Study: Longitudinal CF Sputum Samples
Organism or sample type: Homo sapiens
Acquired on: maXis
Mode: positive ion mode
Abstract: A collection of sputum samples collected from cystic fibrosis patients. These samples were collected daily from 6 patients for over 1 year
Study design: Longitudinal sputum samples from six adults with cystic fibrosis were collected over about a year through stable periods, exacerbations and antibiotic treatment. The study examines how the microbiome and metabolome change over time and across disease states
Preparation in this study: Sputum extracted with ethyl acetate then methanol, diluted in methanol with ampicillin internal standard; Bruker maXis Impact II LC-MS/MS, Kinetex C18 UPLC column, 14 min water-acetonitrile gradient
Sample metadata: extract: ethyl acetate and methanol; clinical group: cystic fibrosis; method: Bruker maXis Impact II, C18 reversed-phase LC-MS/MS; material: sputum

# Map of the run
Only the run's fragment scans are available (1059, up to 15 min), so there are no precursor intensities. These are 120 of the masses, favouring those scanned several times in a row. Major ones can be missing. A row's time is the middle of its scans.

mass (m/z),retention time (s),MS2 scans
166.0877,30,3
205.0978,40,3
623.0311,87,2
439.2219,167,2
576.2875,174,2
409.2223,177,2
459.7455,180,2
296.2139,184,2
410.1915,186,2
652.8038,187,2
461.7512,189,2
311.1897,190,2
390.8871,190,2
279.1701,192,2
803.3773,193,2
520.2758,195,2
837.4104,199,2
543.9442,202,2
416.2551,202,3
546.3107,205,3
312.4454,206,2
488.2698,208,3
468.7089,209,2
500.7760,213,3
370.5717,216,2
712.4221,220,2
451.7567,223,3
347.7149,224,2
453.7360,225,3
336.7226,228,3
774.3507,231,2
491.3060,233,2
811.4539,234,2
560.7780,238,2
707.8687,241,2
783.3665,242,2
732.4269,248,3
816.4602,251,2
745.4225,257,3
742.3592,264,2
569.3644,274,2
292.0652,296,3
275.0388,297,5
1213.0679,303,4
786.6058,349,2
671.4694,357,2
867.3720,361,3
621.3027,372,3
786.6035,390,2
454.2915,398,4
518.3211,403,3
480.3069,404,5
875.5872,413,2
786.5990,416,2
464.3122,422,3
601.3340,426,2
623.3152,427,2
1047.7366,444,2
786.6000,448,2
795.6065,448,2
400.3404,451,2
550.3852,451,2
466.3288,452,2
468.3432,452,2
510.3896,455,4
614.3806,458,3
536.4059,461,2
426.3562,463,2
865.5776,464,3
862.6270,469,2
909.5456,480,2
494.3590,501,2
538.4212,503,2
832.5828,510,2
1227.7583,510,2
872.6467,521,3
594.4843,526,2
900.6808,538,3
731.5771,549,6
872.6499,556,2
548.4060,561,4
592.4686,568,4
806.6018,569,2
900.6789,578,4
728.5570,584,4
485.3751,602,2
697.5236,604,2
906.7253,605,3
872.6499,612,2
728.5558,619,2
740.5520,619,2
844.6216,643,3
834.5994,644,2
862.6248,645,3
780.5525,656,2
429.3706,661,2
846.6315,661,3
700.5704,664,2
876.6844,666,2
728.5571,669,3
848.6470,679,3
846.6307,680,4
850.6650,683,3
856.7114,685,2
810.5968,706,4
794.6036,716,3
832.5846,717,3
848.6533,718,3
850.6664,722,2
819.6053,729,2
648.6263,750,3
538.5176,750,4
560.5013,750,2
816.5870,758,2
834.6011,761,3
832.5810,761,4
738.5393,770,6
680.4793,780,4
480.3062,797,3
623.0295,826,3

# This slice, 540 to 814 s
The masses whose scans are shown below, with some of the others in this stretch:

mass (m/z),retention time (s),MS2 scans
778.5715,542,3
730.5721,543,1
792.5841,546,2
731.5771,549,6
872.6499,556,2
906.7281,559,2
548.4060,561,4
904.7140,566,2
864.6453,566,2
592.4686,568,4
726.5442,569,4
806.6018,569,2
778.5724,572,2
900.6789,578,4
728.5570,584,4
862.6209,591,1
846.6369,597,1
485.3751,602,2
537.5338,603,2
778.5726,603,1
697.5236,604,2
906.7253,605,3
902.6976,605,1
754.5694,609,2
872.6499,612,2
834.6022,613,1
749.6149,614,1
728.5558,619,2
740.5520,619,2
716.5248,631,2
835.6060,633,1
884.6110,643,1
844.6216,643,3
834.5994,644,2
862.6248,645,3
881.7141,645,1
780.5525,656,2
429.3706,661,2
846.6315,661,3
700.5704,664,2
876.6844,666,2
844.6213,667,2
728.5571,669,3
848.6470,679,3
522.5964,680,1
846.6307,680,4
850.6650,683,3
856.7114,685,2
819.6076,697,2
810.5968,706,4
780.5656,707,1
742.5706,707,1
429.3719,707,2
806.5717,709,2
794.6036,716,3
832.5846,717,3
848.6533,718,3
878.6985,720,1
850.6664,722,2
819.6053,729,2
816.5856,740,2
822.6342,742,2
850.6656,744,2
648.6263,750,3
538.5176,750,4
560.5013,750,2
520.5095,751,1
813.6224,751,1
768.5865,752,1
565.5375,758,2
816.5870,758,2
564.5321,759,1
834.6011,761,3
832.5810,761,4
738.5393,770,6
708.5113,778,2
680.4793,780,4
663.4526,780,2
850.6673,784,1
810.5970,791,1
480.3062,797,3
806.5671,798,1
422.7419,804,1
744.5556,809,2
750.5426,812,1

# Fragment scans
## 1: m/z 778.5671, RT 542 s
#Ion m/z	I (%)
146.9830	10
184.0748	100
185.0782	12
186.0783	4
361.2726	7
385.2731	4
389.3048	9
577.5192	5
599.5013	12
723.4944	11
C45H81NO7P+; most likely C45H80NO7P as [M+H]+. No structure assigned. Estimated probability 0.75.
Peak assignments: 184.0748 = C5H15NO4P+; 385.2731 = C18H42O6P+; 577.5192 = C37H69O4+

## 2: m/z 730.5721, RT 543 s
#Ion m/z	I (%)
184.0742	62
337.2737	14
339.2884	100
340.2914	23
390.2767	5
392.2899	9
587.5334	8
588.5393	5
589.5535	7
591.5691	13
Composition C41H81NO7P+; not identified further.

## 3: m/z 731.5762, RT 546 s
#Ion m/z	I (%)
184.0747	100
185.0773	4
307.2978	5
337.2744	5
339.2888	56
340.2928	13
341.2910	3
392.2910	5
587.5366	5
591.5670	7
Composition C41H81NO7P+; not identified further. Estimated probability 0.93. Likely class: Glycerophospholipids. The selected precursor is its M+1 isotope peak.

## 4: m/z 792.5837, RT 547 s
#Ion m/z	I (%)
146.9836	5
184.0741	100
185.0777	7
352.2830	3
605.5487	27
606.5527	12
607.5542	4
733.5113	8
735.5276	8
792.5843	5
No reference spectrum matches. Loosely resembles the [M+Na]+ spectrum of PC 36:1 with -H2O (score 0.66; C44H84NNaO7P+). Formula: undetermined.

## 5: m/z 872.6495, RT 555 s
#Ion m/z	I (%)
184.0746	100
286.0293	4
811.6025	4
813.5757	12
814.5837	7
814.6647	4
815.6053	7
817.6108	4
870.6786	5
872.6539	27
Lipid: PC O-44:8 (C52H90NO7P, [M+H]+). Sum composition; the individual chains are not resolved.
Peak assignments: 184.0746 = C5H15NO4P+; 814.5837 = C48H81NO7P+ (loss of C4H10); 815.6053 = C49H84O7P+ (loss of C3H7N); 872.6539 = C52H91NO7P+ (precursor)

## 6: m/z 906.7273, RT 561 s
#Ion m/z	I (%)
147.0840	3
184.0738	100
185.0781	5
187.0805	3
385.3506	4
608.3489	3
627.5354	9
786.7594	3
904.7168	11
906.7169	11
C54H101NO7P+; most likely C54H100NO7P as [M+H]+. No structure assigned. Estimated probability 0.89. Likely class: Glycerophospholipids.
Peak assignments: 184.0738 = C5H15NO4P+; 385.3506 = C27H45O+; 627.5354 = C41H71O4+

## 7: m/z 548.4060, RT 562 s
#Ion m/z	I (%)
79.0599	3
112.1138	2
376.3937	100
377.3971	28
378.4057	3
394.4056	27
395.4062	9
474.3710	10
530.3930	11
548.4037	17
Probably LPE O-24:2, C29H58NO6P, as [M+H]+. Estimated probability 0.80.
Peak assignments: 376.3937 = C26H50N+; 394.4056 = C26H52NO+; 474.3710 = C26H53NO4P+ (loss of C3H6O2)

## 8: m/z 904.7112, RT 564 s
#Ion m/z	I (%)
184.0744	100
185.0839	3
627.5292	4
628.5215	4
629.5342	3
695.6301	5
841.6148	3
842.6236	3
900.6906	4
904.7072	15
Probably PC O-46:6, C54H98NO7P, as [M+H]+. Estimated probability 0.75.
Peak assignments: 184.0744 = C5H15NO4P+

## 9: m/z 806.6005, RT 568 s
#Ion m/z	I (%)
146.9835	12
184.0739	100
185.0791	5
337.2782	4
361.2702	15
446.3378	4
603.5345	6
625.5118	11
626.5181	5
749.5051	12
Ion formula probably C47H85NO7P+.
Peak assignments: 184.0739 = C5H15NO4P+

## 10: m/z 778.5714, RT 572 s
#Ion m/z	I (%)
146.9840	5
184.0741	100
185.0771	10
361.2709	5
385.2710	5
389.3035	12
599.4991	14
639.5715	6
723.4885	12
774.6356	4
C45H81NO7P+; most likely C45H80NO7P as [M+H]+. No structure assigned. Estimated probability 0.74.
Peak assignments: 146.9840 = C4H4O4P+; 184.0741 = C5H15NO4P+

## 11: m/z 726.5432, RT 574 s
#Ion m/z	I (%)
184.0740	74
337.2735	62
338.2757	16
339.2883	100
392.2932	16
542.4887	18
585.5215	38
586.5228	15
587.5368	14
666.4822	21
Composition C41H77NO7P+; not identified further.

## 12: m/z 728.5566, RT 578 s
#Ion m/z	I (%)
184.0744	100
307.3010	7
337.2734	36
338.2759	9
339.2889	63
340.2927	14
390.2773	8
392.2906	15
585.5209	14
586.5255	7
Composition C41H79NO7P+; not identified further.

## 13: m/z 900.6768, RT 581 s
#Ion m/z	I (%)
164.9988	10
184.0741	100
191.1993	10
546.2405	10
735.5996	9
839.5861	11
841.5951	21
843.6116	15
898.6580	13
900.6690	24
Ion formula probably C54H95NO7P+. A better scan would help confirm this. Estimated probability 0.72.
Peak assignments: 184.0741 = C5H15NO4P+

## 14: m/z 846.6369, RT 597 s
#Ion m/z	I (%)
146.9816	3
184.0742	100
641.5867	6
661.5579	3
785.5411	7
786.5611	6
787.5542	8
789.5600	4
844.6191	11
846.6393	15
Tentatively the lipid PC O-42:7 (C50H88NO7P, [M+H]+). A better scan would help confirm this. Estimated probability 0.66.
Peak assignments: 184.0742 = C5H15NO4P+; 846.6393 = C50H89NO7P+ (precursor)

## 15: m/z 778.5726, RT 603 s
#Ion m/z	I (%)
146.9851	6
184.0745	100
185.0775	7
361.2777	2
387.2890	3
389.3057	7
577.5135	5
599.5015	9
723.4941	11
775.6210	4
C45H81NO7P+; most likely C45H80NO7P as [M+H]+. No structure assigned. Estimated probability 0.75.
Peak assignments: 146.9851 = C4H4O4P+; 184.0745 = C5H15NO4P+; 389.3057 = C25H41O3+

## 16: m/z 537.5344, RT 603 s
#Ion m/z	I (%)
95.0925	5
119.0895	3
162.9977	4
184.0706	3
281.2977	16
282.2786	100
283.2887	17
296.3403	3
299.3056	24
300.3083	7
Composition C34H69N2O2+; not identified further. A better scan would help confirm this.

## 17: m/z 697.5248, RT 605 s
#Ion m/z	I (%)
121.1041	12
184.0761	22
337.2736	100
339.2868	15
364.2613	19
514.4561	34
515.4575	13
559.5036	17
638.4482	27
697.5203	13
Composition C37H75N2NaO6P+; not identified further. Estimated probability 0.92.
Peak assignments: 184.0761 = C12H10NO+; 339.2868 = C19H40NaO3+

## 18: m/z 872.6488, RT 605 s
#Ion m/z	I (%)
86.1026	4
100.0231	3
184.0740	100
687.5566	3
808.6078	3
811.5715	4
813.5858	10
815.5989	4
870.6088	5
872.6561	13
Ion formula probably C50H92NNaO7P+. Another ion of the same compound would help confirm this. Estimated probability 0.77.
Peak assignments: 813.5858 = C47H83NaO7P+ (loss of C3H9N); 815.5989 = C47H85NaO7P+ (loss of C3H7N); 872.6561 = C50H92NNaO7P+ (precursor)

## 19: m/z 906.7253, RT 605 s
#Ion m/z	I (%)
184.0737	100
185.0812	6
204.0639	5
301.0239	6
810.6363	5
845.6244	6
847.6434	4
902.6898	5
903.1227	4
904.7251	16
C54H101NO7P+; most likely C54H100NO7P as [M+H]+. No structure assigned. Estimated probability 0.90. Likely class: Glycerophospholipids.
Peak assignments: 184.0737 = C5H15NO4P+; 185.0812 = C9H13O4+; 204.0639 = C4H15NO6P+

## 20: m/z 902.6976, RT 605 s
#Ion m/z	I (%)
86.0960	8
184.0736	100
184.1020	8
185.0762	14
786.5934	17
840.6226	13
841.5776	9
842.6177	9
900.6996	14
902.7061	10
Ion formula probably C54H97NO7P+. Estimated probability 0.51.
Peak assignments: 86.0960 = C5H12N+; 184.0736 = C5H15NO4P+; 786.5934 = C48H83O6P+•

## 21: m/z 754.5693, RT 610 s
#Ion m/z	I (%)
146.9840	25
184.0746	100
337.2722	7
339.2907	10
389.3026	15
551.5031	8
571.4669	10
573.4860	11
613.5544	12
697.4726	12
Ion formula probably C43H81NO7P+. A better scan would help confirm this. Estimated probability 0.61.
Peak assignments: 184.0746 = C5H15NO4P+; 339.2907 = C21H39O3+; 571.4669 = C36H61NO4+•

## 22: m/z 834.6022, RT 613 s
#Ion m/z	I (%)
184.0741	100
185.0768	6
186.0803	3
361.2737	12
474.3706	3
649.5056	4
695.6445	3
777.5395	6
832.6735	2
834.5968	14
[M+H]+ of PC 40:6, C48H84NO8P. Estimated probability 0.92.
Peak assignments: 184.0741 = C5H15NO4P+; 361.2737 = C23H37O3+; 834.5968 = C48H85NO8P+ (precursor)

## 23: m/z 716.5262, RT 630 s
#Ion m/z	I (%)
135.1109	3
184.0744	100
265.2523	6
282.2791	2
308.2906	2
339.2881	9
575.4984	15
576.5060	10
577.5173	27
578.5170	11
C39H75NO8P+; most likely C39H74NO8P as [M+H]+. No structure assigned. Estimated probability 0.95. Likely class: Glycerophospholipids.
Peak assignments: 184.0744 = C5H15NO4P+; 578.5170 = C36H68NO4+

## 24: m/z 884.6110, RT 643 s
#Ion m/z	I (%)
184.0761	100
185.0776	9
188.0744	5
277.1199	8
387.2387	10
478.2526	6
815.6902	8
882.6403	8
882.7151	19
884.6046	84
Fragments are those of a phosphatidylcholine. Mass fits PC 44:9, C52H86NO8P, as [M+H]+.
Peak assignments: 184.0761 = C12H10NO+; 277.1199 = C12H22O5P+; 478.2526 = C29H37NO3P+

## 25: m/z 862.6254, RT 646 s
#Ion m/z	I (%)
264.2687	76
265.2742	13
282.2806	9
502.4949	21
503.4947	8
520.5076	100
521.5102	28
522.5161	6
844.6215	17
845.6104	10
Lipid Hex2Cer 18:1;O2/16:0 (C46H87NO13, [M+H]+), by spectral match. Double-bond positions are not determined. Belongs to dihexosylceramide.
Peak assignments: 264.2687 = C18H34N+; 282.2806 = C18H36NO+; 844.6215 = C46H86NO12+ (loss of H2O)

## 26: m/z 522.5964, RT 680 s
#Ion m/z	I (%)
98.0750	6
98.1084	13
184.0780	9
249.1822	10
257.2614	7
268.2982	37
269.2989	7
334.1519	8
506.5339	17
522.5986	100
Ion formula probably C36H76N+.

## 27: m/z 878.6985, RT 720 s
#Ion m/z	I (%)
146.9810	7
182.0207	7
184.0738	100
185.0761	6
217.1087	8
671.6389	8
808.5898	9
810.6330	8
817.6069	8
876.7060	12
[M+H]+ of PC O-44:5, C52H96NO7P. Estimated probability 0.96.
Peak assignments: 184.0738 = C5H15NO4P+; 671.6389 = C45H83O3+

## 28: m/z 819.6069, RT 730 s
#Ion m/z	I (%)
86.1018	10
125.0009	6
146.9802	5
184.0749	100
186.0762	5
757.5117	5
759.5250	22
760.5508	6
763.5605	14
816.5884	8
Probably PC O-40:7, C48H84NO7P, as [M+H]+. The selected precursor is its M+1 isotope peak. Estimated probability 0.71.

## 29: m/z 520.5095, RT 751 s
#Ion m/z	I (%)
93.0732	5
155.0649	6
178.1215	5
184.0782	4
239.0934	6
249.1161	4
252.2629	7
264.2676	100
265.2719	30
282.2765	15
Composition C34H66NO2+; not identified further. A better scan would help confirm this.

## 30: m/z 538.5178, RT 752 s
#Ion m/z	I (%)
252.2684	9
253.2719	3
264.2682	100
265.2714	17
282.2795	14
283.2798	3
ceramide; Cer 18:1;O2/16:0; C34H67NO3; [M+H]+.
Peak assignments: 252.2684 = C17H34N+; 282.2795 = C18H36NO+

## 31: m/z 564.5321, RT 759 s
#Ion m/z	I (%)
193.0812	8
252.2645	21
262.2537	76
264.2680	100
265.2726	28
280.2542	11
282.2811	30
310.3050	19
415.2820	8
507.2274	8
Lipid: Cer 36:2;O2 (C36H69NO3, [M+H]+).
Peak assignments: 262.2537 = C18H32N+; 282.2811 = C18H36NO+

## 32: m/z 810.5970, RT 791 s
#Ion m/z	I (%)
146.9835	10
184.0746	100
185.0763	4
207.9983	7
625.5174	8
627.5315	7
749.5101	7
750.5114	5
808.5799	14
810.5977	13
C46H85NO8P+; most likely C46H84NO8P as [M+H]+. No structure assigned. Estimated probability 0.96. Likely class: Glycerophospholipids.
Peak assignments: 184.0746 = C5H15NO4P+; 625.5174 = C34H74O7P+; 810.5977 = C46H85NO8P+ (precursor)

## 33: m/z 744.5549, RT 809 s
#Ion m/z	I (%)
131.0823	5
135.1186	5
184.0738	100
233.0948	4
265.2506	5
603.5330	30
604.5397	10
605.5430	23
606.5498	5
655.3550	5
Ion formula probably C41H79NO8P+. Estimated probability 0.75. Likely class: Glycerophospholipids.
Peak assignments: 135.1186 = C10H15+; 184.0738 = C5H15NO4P+; 233.0948 = C10H18O4P+; 606.5498 = C38H72NO4+

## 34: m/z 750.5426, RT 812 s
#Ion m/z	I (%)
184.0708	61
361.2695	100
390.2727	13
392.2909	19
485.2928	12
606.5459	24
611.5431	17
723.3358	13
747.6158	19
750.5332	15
Probably PE O-38:6, C43H76NO7P, as [M+H]+.

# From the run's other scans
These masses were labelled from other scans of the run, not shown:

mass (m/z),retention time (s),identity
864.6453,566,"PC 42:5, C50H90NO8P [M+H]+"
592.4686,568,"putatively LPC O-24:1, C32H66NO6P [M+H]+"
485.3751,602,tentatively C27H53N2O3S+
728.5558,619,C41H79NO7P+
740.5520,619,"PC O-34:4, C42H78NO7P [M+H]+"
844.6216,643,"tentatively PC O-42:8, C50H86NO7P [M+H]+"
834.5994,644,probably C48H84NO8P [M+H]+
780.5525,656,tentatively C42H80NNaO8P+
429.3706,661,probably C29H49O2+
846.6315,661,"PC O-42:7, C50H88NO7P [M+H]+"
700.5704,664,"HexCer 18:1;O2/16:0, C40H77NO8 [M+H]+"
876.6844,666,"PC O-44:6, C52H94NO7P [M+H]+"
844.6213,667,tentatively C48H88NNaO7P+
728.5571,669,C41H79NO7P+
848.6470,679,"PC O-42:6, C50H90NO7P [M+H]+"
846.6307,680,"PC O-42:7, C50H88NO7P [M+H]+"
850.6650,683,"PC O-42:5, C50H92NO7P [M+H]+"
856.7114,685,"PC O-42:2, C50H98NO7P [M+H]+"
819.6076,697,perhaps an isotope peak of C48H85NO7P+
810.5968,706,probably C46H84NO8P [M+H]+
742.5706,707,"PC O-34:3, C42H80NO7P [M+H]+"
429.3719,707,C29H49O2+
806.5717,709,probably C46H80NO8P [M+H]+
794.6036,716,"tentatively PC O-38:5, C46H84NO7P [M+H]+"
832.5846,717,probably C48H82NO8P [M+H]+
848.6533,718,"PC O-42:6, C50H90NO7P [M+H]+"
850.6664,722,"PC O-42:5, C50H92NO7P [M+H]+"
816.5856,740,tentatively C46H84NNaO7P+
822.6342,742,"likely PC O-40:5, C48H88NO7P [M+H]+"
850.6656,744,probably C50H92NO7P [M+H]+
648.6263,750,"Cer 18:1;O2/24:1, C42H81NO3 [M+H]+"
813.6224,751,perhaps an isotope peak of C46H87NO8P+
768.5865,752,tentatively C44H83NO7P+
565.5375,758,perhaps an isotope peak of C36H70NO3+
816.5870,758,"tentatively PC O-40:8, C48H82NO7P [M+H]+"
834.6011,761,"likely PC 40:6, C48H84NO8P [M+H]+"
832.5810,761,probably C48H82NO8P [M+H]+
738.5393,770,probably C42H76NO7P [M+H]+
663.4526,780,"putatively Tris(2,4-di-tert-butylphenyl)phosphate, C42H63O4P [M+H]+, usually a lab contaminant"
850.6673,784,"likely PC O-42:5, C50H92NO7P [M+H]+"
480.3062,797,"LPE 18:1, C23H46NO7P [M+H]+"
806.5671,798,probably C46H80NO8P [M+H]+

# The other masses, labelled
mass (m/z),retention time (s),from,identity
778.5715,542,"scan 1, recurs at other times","probably C45H80NO7P [M+H]+ (perhaps background, or a peak's tail)"
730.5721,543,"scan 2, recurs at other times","probably C41H81NO7P+ (perhaps background, or a peak's tail)"
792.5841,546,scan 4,unknown
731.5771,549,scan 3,perhaps an isotope peak of C41H81NO7P+
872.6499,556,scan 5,"PC O-44:8, C52H90NO7P [M+H]+"
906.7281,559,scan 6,probably C54H100NO7P [M+H]+
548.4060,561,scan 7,"likely LPE O-24:2, C29H58NO6P [M+H]+"
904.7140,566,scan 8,"likely PC O-46:6, C54H98NO7P [M+H]+"
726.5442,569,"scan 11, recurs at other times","probably C41H77NO7P+ (perhaps background, or a peak's tail)"
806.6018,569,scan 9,tentatively C47H85NO7P+
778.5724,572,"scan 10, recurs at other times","probably C45H80NO7P [M+H]+ (perhaps background, or a peak's tail)"
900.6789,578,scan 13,tentatively C54H95NO7P+
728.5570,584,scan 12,probably C41H79NO7P+
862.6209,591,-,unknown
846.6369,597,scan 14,"tentatively PC O-42:7, C50H88NO7P [M+H]+"
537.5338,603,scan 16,probably C34H69N2O2+
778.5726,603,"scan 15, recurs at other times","probably C45H80NO7P [M+H]+ (perhaps background, or a peak's tail)"
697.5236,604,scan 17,C37H75N2NaO6P+
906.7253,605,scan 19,probably C54H100NO7P [M+H]+
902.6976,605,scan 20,tentatively C54H97NO7P+
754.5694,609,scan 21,tentatively C43H81NO7P+
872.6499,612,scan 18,tentatively C50H92NNaO7P+
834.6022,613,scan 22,"PC 40:6, C48H84NO8P [M+H]+"
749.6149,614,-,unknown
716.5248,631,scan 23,probably C39H74NO8P [M+H]+
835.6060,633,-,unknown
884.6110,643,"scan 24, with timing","PC 44:9, C52H86NO8P [M+H]+, though it may just be [M+Na]+ of the molecule that gives 862.6248 (putatively Hex2Cer 18:1;O2/16:0)"
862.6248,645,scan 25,"putatively Hex2Cer 18:1;O2/16:0, C46H87NO13 [M+H]+"
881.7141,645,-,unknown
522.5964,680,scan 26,tentatively C36H76N+
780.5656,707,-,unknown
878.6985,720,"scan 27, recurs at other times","PC O-44:5, C52H96NO7P [M+H]+ (perhaps background, or a peak's tail)"
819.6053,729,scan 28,perhaps an isotope peak of C48H85NO7P+
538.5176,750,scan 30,"Cer 18:1;O2/16:0, C34H67NO3 [M+H]+"
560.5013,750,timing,probably [M+Na]+ of the molecule that gives 538.5176 (Cer 18:1;O2/16:0)
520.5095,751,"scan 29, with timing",probably [M+H-H2O]+ of the molecule that gives 538.5176 (Cer 18:1;O2/16:0)
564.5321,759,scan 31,"Cer 36:2;O2, C36H69NO3 [M+H]+"
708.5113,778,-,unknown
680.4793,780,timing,"probably [M+NH4]+ of the molecule that gives 663.4526 (putatively Tris(2,4-di-tert-butylphenyl)phosphate), usually a lab contaminant"
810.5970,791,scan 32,probably C46H84NO8P [M+H]+
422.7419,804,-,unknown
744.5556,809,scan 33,tentatively C41H79NO8P+
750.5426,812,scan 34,"likely PE O-38:6, C43H76NO7P [M+H]+"

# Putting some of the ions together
- At 750 s, 3 masses probably come from one molecule, Cer 18:1;O2/16:0 (C34H67NO3): 538.5176 [M+H]+, 560.5013 [M+Na]+ and 520.5095 [M+H-H2O]+.
- At 780 s, 2 masses probably come from one molecule, putatively Tris(2,4-di-tert-butylphenyl)phosphate (C42H63O4P), usually a lab contaminant: 663.4526 [M+H]+ and 680.4793 [M+NH4]+.